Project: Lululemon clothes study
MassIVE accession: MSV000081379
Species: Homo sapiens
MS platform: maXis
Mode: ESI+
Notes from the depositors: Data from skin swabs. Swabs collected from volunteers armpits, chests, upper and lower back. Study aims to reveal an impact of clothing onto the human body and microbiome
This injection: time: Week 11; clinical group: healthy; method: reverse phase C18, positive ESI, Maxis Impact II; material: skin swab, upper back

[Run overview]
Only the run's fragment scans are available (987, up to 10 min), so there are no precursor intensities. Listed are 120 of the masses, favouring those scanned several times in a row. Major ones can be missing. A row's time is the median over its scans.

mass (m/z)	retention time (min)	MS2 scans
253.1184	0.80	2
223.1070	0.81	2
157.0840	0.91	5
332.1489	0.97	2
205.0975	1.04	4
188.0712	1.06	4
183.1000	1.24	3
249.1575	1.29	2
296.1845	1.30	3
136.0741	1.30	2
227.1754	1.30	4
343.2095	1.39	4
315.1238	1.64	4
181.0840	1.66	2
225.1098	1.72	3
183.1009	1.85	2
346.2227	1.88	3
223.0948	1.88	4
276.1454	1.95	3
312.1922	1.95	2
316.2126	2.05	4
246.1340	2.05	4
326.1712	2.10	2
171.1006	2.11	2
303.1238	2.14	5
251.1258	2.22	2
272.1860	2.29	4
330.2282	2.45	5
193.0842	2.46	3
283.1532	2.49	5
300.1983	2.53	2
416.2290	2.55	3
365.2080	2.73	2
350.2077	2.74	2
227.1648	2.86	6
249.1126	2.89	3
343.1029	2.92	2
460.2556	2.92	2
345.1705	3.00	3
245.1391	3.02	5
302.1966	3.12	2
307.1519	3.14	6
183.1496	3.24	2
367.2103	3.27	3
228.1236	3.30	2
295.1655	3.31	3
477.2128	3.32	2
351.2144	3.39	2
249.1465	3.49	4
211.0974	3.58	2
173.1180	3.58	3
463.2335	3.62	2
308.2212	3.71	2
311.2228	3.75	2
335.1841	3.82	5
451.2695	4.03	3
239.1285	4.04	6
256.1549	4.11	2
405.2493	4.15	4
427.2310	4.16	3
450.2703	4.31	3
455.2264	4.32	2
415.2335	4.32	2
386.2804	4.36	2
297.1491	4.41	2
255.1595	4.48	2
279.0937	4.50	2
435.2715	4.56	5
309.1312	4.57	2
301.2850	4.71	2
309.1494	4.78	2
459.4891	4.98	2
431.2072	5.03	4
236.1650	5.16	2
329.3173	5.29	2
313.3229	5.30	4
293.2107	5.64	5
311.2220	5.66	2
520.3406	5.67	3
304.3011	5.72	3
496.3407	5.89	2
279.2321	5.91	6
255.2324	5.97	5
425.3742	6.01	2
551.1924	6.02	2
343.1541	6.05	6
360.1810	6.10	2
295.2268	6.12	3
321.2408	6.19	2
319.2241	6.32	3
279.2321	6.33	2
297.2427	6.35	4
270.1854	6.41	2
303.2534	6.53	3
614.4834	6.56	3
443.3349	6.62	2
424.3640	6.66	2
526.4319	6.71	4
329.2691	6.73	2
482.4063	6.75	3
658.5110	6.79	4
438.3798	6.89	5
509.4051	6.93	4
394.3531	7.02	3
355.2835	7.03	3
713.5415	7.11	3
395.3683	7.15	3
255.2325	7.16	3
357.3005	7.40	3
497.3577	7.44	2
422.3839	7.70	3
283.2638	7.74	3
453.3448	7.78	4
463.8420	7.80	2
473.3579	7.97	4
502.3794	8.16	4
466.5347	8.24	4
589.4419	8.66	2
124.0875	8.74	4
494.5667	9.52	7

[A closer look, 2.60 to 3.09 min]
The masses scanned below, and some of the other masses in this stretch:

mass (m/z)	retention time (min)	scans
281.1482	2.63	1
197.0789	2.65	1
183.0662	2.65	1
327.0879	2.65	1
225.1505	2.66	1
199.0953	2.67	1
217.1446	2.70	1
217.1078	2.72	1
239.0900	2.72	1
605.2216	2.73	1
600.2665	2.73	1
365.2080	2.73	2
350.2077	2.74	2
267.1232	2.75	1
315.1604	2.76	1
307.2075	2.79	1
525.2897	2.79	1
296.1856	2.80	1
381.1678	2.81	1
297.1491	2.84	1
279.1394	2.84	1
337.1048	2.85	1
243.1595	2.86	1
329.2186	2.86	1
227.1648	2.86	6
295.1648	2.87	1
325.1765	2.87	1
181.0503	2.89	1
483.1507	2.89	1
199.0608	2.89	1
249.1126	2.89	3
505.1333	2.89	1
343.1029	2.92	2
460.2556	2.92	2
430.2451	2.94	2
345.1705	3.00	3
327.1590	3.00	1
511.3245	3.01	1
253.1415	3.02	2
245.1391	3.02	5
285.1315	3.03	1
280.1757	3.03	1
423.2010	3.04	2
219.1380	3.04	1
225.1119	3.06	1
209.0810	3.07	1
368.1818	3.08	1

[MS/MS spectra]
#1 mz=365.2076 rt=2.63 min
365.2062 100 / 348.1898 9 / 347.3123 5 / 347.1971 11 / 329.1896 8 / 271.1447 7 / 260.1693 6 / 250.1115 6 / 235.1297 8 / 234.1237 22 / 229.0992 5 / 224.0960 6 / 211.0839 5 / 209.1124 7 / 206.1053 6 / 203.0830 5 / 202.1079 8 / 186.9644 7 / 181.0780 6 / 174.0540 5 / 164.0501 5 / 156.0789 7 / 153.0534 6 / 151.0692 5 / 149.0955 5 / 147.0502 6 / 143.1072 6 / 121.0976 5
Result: Losses from the precursor: H2O to 347.1971, 2 H2O to 329.1896.

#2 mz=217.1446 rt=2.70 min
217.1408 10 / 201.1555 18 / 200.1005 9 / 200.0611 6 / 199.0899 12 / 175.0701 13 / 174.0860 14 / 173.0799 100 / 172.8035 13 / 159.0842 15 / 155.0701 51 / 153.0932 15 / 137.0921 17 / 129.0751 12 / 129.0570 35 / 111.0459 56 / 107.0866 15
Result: Tentative formulas, best first: C11H21O4+, score 0.30.

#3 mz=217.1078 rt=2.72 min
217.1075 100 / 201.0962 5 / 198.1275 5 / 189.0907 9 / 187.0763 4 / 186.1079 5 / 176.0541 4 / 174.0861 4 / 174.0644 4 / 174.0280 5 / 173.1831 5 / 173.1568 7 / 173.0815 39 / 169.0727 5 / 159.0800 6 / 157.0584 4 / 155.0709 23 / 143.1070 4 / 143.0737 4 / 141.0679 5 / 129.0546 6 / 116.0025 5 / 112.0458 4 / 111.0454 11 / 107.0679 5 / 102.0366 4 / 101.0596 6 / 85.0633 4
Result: Tentatively Lactone G (AA-DEG), O=C1CCCCC(=O)OCCOCCO1 (C10H16O5, [M+H]+). A better scan would help confirm this. (p = 0.58).
Possible structures for C10H16O5 [M+H]+ (probability):
  Lactone G (AA-DEG), O=C1CCCCC(=O)OCCOCCO1 (0.58)
  other (0.42)
Peak assignments:
  217.1075: precursor
  173.0815: C8H13O4+ (C2H4O lost)
  155.0709: C8H11O3+ (C2H6O2 lost)
  143.1070: C8H15O2+ (C2H2O3 lost)
  129.0546: C6H9O3+ (C4H8O2 lost)
  111.0454: C6H7O2+ (C4H10O3 lost)
  101.0596: C5H9O2+ (C5H8O3 lost)
  85.0633: C5H9O+ (C5H8O4 lost)

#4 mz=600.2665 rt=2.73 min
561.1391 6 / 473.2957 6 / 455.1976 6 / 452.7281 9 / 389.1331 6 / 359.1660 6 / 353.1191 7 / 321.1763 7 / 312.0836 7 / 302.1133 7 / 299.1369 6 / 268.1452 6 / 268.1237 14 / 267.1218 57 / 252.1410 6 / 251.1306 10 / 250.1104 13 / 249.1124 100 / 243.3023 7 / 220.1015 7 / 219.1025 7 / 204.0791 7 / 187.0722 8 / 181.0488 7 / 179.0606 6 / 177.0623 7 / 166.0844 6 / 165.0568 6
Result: [M+NH4]+ of C28H38O13; a weak lead is Lyoniresinol 9'-glucoside, COc1cc(C2c3c(cc(OC)c(O)c3OC)CC(CO)C2COC2OC(CO)C(O)C(O)C2O)cc(OC)c1O or something close to it. (p = 0.61).
Peak assignments:
  359.1660: C17H27O8+
  353.1191: C17H21O8+
  267.1218: C14H19O5+
  252.1410: C17H18NO+
  250.1104: C13H16NO4+
  249.1124: C14H17O4+
  219.1025: C13H15O3+
  204.0791: C15H10N+
  181.0488: C9H9O4+

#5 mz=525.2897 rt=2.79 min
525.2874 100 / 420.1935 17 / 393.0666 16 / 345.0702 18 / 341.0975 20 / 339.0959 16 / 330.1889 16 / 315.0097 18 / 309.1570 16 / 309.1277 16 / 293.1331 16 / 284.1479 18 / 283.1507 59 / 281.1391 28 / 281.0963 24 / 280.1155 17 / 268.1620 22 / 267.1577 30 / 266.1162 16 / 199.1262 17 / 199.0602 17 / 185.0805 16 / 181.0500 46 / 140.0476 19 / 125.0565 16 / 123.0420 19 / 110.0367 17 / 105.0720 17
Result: Tentatively undecaethylene glycol, OCCOCCOCCOCCOCCOCCOCCOCCOCCOCCOCCO (C22H46O12, [M+Na]+). This ion alone may not settle the call. (p = 0.66).
Peak assignments:
  525.2874: precursor
  309.1570: C13H25O8+
  199.0602: C9H11O5+
  181.0500: C9H9O4+
  125.0565: C5H10NaO2+

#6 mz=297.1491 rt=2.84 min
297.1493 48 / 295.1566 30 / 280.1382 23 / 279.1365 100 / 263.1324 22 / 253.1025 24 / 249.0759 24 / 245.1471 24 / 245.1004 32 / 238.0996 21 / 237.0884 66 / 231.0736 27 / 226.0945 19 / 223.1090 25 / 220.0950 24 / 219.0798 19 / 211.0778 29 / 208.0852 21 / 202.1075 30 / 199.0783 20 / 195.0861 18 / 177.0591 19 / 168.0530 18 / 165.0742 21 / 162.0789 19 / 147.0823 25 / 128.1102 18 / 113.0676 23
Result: Ion formula probably C19H21O3+. Some main peaks are unassigned, so the spectrum may be mixed.

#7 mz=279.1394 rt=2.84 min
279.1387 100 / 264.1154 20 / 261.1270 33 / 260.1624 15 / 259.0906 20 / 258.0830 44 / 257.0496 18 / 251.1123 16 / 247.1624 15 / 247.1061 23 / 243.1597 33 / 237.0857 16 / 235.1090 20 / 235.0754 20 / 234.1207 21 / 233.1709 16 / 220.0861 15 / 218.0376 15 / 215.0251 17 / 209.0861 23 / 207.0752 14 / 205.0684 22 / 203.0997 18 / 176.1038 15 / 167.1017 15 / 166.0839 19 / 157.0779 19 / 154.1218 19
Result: Losses from the precursor: H2O to 261.1270, CH3NO to 234.1207.

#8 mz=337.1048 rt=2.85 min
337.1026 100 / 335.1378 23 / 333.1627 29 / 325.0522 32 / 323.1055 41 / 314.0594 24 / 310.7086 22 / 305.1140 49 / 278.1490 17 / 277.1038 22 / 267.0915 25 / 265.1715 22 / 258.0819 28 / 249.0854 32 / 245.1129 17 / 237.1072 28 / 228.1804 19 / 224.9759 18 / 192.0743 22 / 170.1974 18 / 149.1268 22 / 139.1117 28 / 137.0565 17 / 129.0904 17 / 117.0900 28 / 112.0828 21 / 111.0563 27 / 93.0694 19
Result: Low-mass fragments fit 149.1268 C6H17N2O2+, 111.0563 C5H7N2O+.

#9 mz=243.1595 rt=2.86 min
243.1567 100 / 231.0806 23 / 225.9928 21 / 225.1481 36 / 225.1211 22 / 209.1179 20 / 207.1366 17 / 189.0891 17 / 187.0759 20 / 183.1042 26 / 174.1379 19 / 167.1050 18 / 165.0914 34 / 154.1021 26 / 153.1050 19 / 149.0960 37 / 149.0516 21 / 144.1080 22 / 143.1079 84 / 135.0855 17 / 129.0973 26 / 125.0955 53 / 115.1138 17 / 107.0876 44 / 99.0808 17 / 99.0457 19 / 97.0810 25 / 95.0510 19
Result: Ion formula probably C13H23O4+.

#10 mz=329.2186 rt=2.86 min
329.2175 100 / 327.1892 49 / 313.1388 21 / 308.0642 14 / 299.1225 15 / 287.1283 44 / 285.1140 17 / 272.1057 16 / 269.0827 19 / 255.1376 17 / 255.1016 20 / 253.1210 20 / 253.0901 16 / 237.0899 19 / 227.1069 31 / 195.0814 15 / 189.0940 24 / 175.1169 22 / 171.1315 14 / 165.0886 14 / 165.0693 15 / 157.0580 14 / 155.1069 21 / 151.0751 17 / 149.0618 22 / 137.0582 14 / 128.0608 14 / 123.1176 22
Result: Ion formula probably C15H29N4O4+. A better scan would help confirm this. Some main peaks are unassigned, so the spectrum may be mixed.

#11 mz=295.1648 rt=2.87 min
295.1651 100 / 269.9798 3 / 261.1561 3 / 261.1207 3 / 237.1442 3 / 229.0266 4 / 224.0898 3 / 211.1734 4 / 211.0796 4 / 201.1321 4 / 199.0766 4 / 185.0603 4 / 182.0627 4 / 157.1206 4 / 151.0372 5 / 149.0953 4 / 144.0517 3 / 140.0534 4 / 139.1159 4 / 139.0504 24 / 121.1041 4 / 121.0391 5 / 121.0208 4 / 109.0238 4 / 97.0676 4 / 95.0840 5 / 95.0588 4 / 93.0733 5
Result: C15H23N2O4+; most likely C15H22N2O4 as [M+H]+. No structure assigned. A better scan would help confirm this. (p = 0.80).
Peak assignments:
  295.1651: precursor
  261.1207: C14H17N2O3+
  224.0898: C11H14NO4+ (C4H9N lost)
  199.0766: C13H11O2+
  185.0603: C12H9O2+
  157.1206: C9H17O2+ (C6H6N2O2 lost)
  151.0372: C8H7O3+ (C7H16N2O lost)
  149.0953: C10H13O+ (C5H10N2O3 lost)
  139.0504: C6H7N2O2+ (C9H16O2 lost)
  121.0391: C6H5N2O+ (C9H18O3 lost)
  95.0840: C7H11+
  95.0588: C5H7N2+

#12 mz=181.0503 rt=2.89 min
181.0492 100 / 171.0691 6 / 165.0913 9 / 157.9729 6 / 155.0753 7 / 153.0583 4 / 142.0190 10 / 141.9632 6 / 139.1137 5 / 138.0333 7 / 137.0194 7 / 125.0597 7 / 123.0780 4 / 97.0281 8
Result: Ion formula probably C9H9O4+. A better scan would help confirm this.

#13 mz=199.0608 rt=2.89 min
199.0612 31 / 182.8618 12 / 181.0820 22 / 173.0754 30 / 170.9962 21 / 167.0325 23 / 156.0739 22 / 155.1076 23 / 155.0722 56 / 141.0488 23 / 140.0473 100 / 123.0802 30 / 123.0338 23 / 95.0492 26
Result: [M+H]+ of C9H10O5; a weak lead is Syringic acid, COc1cc(C(=O)O)cc(OC)c1O or something close to it. (p = 0.63).
Possible structures for C9H10O5 [M+H]+ (probability):
  Syringic acid, COc1cc(C(=O)O)cc(OC)c1O (0.43)
  3-Hydroxy-4,5-dimethoxybenzoic acid, COc1cc(C(=O)O)cc(O)c1OC (0.11)
  other (0.46)
Peak assignments:
  199.0612: precursor
  167.0325: C8H7O4+ (CH4O lost)
  155.0722: C8H11O3+ (CO2 lost)
  95.0492: C6H7O+ (C3H4O4 lost)

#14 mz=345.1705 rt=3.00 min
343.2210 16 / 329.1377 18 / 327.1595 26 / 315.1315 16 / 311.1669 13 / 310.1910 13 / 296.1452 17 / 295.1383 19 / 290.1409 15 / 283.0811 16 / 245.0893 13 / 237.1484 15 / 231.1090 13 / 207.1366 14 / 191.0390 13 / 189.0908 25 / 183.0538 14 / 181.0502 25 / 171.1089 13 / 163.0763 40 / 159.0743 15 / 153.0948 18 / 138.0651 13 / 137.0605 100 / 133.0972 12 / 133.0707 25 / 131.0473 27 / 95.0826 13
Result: The ion is C20H25O5+. Some main peaks are unassigned, so the spectrum may be mixed.

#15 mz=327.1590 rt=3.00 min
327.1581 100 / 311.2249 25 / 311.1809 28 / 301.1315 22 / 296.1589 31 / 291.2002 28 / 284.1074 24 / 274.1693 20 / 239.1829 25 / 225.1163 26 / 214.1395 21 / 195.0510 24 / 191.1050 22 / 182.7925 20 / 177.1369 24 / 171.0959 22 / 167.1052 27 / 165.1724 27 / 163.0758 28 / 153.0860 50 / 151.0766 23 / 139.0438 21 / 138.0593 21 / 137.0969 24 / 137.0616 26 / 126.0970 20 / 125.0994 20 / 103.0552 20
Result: Ion formula probably C20H23O4+. Some main peaks are unassigned, so the spectrum may be mixed.

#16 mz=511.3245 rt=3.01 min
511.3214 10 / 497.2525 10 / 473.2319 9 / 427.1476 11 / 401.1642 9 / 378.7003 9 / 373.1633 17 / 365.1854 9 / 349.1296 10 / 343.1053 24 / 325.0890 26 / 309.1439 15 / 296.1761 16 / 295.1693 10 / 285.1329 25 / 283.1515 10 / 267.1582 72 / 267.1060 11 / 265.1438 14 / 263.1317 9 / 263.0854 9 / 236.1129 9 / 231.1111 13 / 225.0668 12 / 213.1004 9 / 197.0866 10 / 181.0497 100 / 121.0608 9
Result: The ion is C26H48NaO8+. A better scan would help confirm this. (p = 0.95).
Peak assignments:
  511.3214: precursor
  267.1060: C10H19O8+
  181.0497: C9H9O4+
  121.0608: C6H10NaO+

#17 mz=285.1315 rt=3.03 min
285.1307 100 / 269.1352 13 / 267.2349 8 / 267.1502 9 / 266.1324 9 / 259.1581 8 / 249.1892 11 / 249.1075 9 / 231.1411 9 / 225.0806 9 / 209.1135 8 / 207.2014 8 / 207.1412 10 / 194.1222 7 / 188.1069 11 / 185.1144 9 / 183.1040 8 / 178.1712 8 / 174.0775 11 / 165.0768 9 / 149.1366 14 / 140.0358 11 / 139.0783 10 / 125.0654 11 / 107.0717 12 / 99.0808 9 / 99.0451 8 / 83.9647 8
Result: The ion is C12H22NaO6+. This ion alone may not settle the call.

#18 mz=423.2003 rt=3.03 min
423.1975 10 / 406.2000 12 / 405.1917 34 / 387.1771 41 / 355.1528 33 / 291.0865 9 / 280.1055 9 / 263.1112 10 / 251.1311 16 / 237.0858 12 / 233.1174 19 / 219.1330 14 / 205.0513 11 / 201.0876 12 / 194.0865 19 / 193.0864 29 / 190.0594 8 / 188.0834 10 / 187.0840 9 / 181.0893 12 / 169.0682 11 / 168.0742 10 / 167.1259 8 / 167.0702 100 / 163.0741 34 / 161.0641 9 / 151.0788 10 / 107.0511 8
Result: Tentatively 5,5'-Dimethoxysecoisolariciresinol, COc1cc(CC(CO)C(CO)Cc2cc(OC)c(O)c(OC)c2)cc(OC)c1O (C22H30O8, [M+H]+). (p = 0.51).
Possible structures for C22H30O8 [M+H]+ (probability):
  5,5'-Dimethoxysecoisolariciresinol, COc1cc(CC(CO)C(CO)Cc2cc(OC)c(O)c(OC)c2)cc(OC)c1O (0.51)
  other (0.49)
Peak assignments:
  423.1975: precursor
  405.1917: C22H29O7+ (H2O lost)
  387.1771: C22H27O6+ (2 H2O lost)
  355.1528: C21H23O5+
  291.0865: C15H15O6+ (C7H16O2 lost)
  263.1112: C11H19O7+ (C11H12O lost)
  233.1174: C14H17O3+ (C8H14O5 lost)
  205.0513: C11H9O4+
  193.0864: C11H13O3+
  167.0702: C9H11O3+
  163.0741: C10H11O2+
  107.0511: C7H7O+

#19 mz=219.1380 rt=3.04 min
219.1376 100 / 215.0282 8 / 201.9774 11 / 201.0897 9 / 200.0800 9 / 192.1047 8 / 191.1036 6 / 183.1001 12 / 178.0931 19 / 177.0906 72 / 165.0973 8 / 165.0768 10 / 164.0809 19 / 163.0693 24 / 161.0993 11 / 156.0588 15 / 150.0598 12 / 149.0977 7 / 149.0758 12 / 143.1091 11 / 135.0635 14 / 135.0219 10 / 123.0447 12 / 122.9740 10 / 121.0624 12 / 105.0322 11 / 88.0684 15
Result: Ion formula probably C14H19O2+. Some main peaks are unassigned, so the spectrum may be mixed.

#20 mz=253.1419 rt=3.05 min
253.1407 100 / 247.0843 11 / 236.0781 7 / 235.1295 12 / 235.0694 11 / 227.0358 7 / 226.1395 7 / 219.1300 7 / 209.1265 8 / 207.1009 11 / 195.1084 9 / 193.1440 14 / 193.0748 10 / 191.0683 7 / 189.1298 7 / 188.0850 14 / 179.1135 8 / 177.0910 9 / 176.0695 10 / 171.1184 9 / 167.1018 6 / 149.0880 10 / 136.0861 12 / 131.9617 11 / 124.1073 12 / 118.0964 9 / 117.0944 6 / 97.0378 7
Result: Ion formula probably C12H22NaO4+. A better scan would help confirm this.

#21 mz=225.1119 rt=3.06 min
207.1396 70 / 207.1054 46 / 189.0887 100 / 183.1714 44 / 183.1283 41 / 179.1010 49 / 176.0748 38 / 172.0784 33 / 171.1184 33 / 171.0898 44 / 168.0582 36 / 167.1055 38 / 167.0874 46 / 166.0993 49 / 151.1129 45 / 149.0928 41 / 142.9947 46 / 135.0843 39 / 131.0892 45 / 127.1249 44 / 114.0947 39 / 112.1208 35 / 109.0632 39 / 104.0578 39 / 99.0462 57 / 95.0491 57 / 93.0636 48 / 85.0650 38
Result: Losses from the precursor: C2H2O3 to 151.1129.

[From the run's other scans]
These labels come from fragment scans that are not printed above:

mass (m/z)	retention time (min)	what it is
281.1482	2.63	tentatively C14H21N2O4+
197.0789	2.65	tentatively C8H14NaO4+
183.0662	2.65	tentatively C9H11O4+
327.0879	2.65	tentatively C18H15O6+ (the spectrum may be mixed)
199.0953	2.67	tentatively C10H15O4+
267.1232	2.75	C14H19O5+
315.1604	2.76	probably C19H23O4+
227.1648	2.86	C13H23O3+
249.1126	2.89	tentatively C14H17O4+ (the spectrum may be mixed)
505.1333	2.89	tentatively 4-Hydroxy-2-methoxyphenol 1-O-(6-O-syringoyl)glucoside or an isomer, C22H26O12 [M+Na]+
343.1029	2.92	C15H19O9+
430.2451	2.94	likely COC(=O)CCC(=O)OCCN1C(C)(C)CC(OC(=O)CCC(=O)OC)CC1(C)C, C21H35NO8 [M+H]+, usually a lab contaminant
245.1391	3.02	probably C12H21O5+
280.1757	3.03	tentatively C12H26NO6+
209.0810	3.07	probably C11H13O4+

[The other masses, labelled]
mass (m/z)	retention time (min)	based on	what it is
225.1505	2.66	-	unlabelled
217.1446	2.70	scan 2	unlabelled
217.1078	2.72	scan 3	tentatively Lactone G (AA-DEG), C10H16O5 [M+H]+, usually a lab contaminant
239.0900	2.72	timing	probably [M+Na]+ of the molecule that gives 217.1078 (tentatively Lactone G (AA-DEG)), usually a lab contaminant
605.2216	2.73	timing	probably [M+Na]+ of the molecule that gives 600.2665 (tentatively Lyoniresinol 9'-glucoside or an isomer)
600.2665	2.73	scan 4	tentatively Lyoniresinol 9'-glucoside or an isomer, C28H38O13 [M+NH4]+
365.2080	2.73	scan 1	unlabelled
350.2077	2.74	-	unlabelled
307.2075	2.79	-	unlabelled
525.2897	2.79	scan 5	tentatively undecaethylene glycol, C22H46O12 [M+Na]+, usually a lab contaminant
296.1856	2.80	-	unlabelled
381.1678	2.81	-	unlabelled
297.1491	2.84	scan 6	tentatively C19H21O3+ (the spectrum may be mixed)
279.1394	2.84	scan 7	unlabelled
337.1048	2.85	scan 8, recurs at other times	unlabelled (perhaps background, or a peak's tail)
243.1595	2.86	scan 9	tentatively C13H23O4+
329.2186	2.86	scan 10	tentatively C15H29N4O4+ (the spectrum may be mixed)
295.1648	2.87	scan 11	probably C15H22N2O4 [M+H]+
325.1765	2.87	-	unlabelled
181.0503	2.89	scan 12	tentatively C9H9O4+
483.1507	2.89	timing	probably [M+H]+ of the molecule that gives 505.1333 (C22H26O12)
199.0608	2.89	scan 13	tentatively Syringic acid or an isomer, C9H10O5 [M+H]+
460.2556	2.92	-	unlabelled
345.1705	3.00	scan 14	probably C20H25O5+ (the spectrum may be mixed)
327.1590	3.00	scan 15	tentatively C20H23O4+ (the spectrum may be mixed)
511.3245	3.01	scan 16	probably C26H48NaO8+
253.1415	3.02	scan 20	tentatively C12H22NaO4+
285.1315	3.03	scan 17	probably C12H22NaO6+
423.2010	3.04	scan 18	tentatively 5,5'-Dimethoxysecoisolariciresinol, C22H30O8 [M+H]+
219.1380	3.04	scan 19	tentatively C14H19O2+ (the spectrum may be mixed)
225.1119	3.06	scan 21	unlabelled
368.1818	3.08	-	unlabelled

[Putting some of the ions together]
- At 2.72 min, 2 masses probably come from one molecule, tentatively Lactone G (AA-DEG) (C10H16O5), usually a lab contaminant: 217.1078 [M+H]+ and 239.0900 [M+Na]+.
- At 2.73 min, 2 masses probably come from one molecule, tentatively Lyoniresinol 9'-glucoside or an isomer (C28H38O13): 600.2665 [M+NH4]+ and 605.2216 [M+Na]+.
- At 2.89 min, 2 masses probably come from one molecule, tentatively 4-Hydroxy-2-methoxyphenol 1-O-(6-O-syringoyl)glucoside or an isomer (C22H26O12): 505.1333 [M+Na]+ and 483.1507 [M+H]+.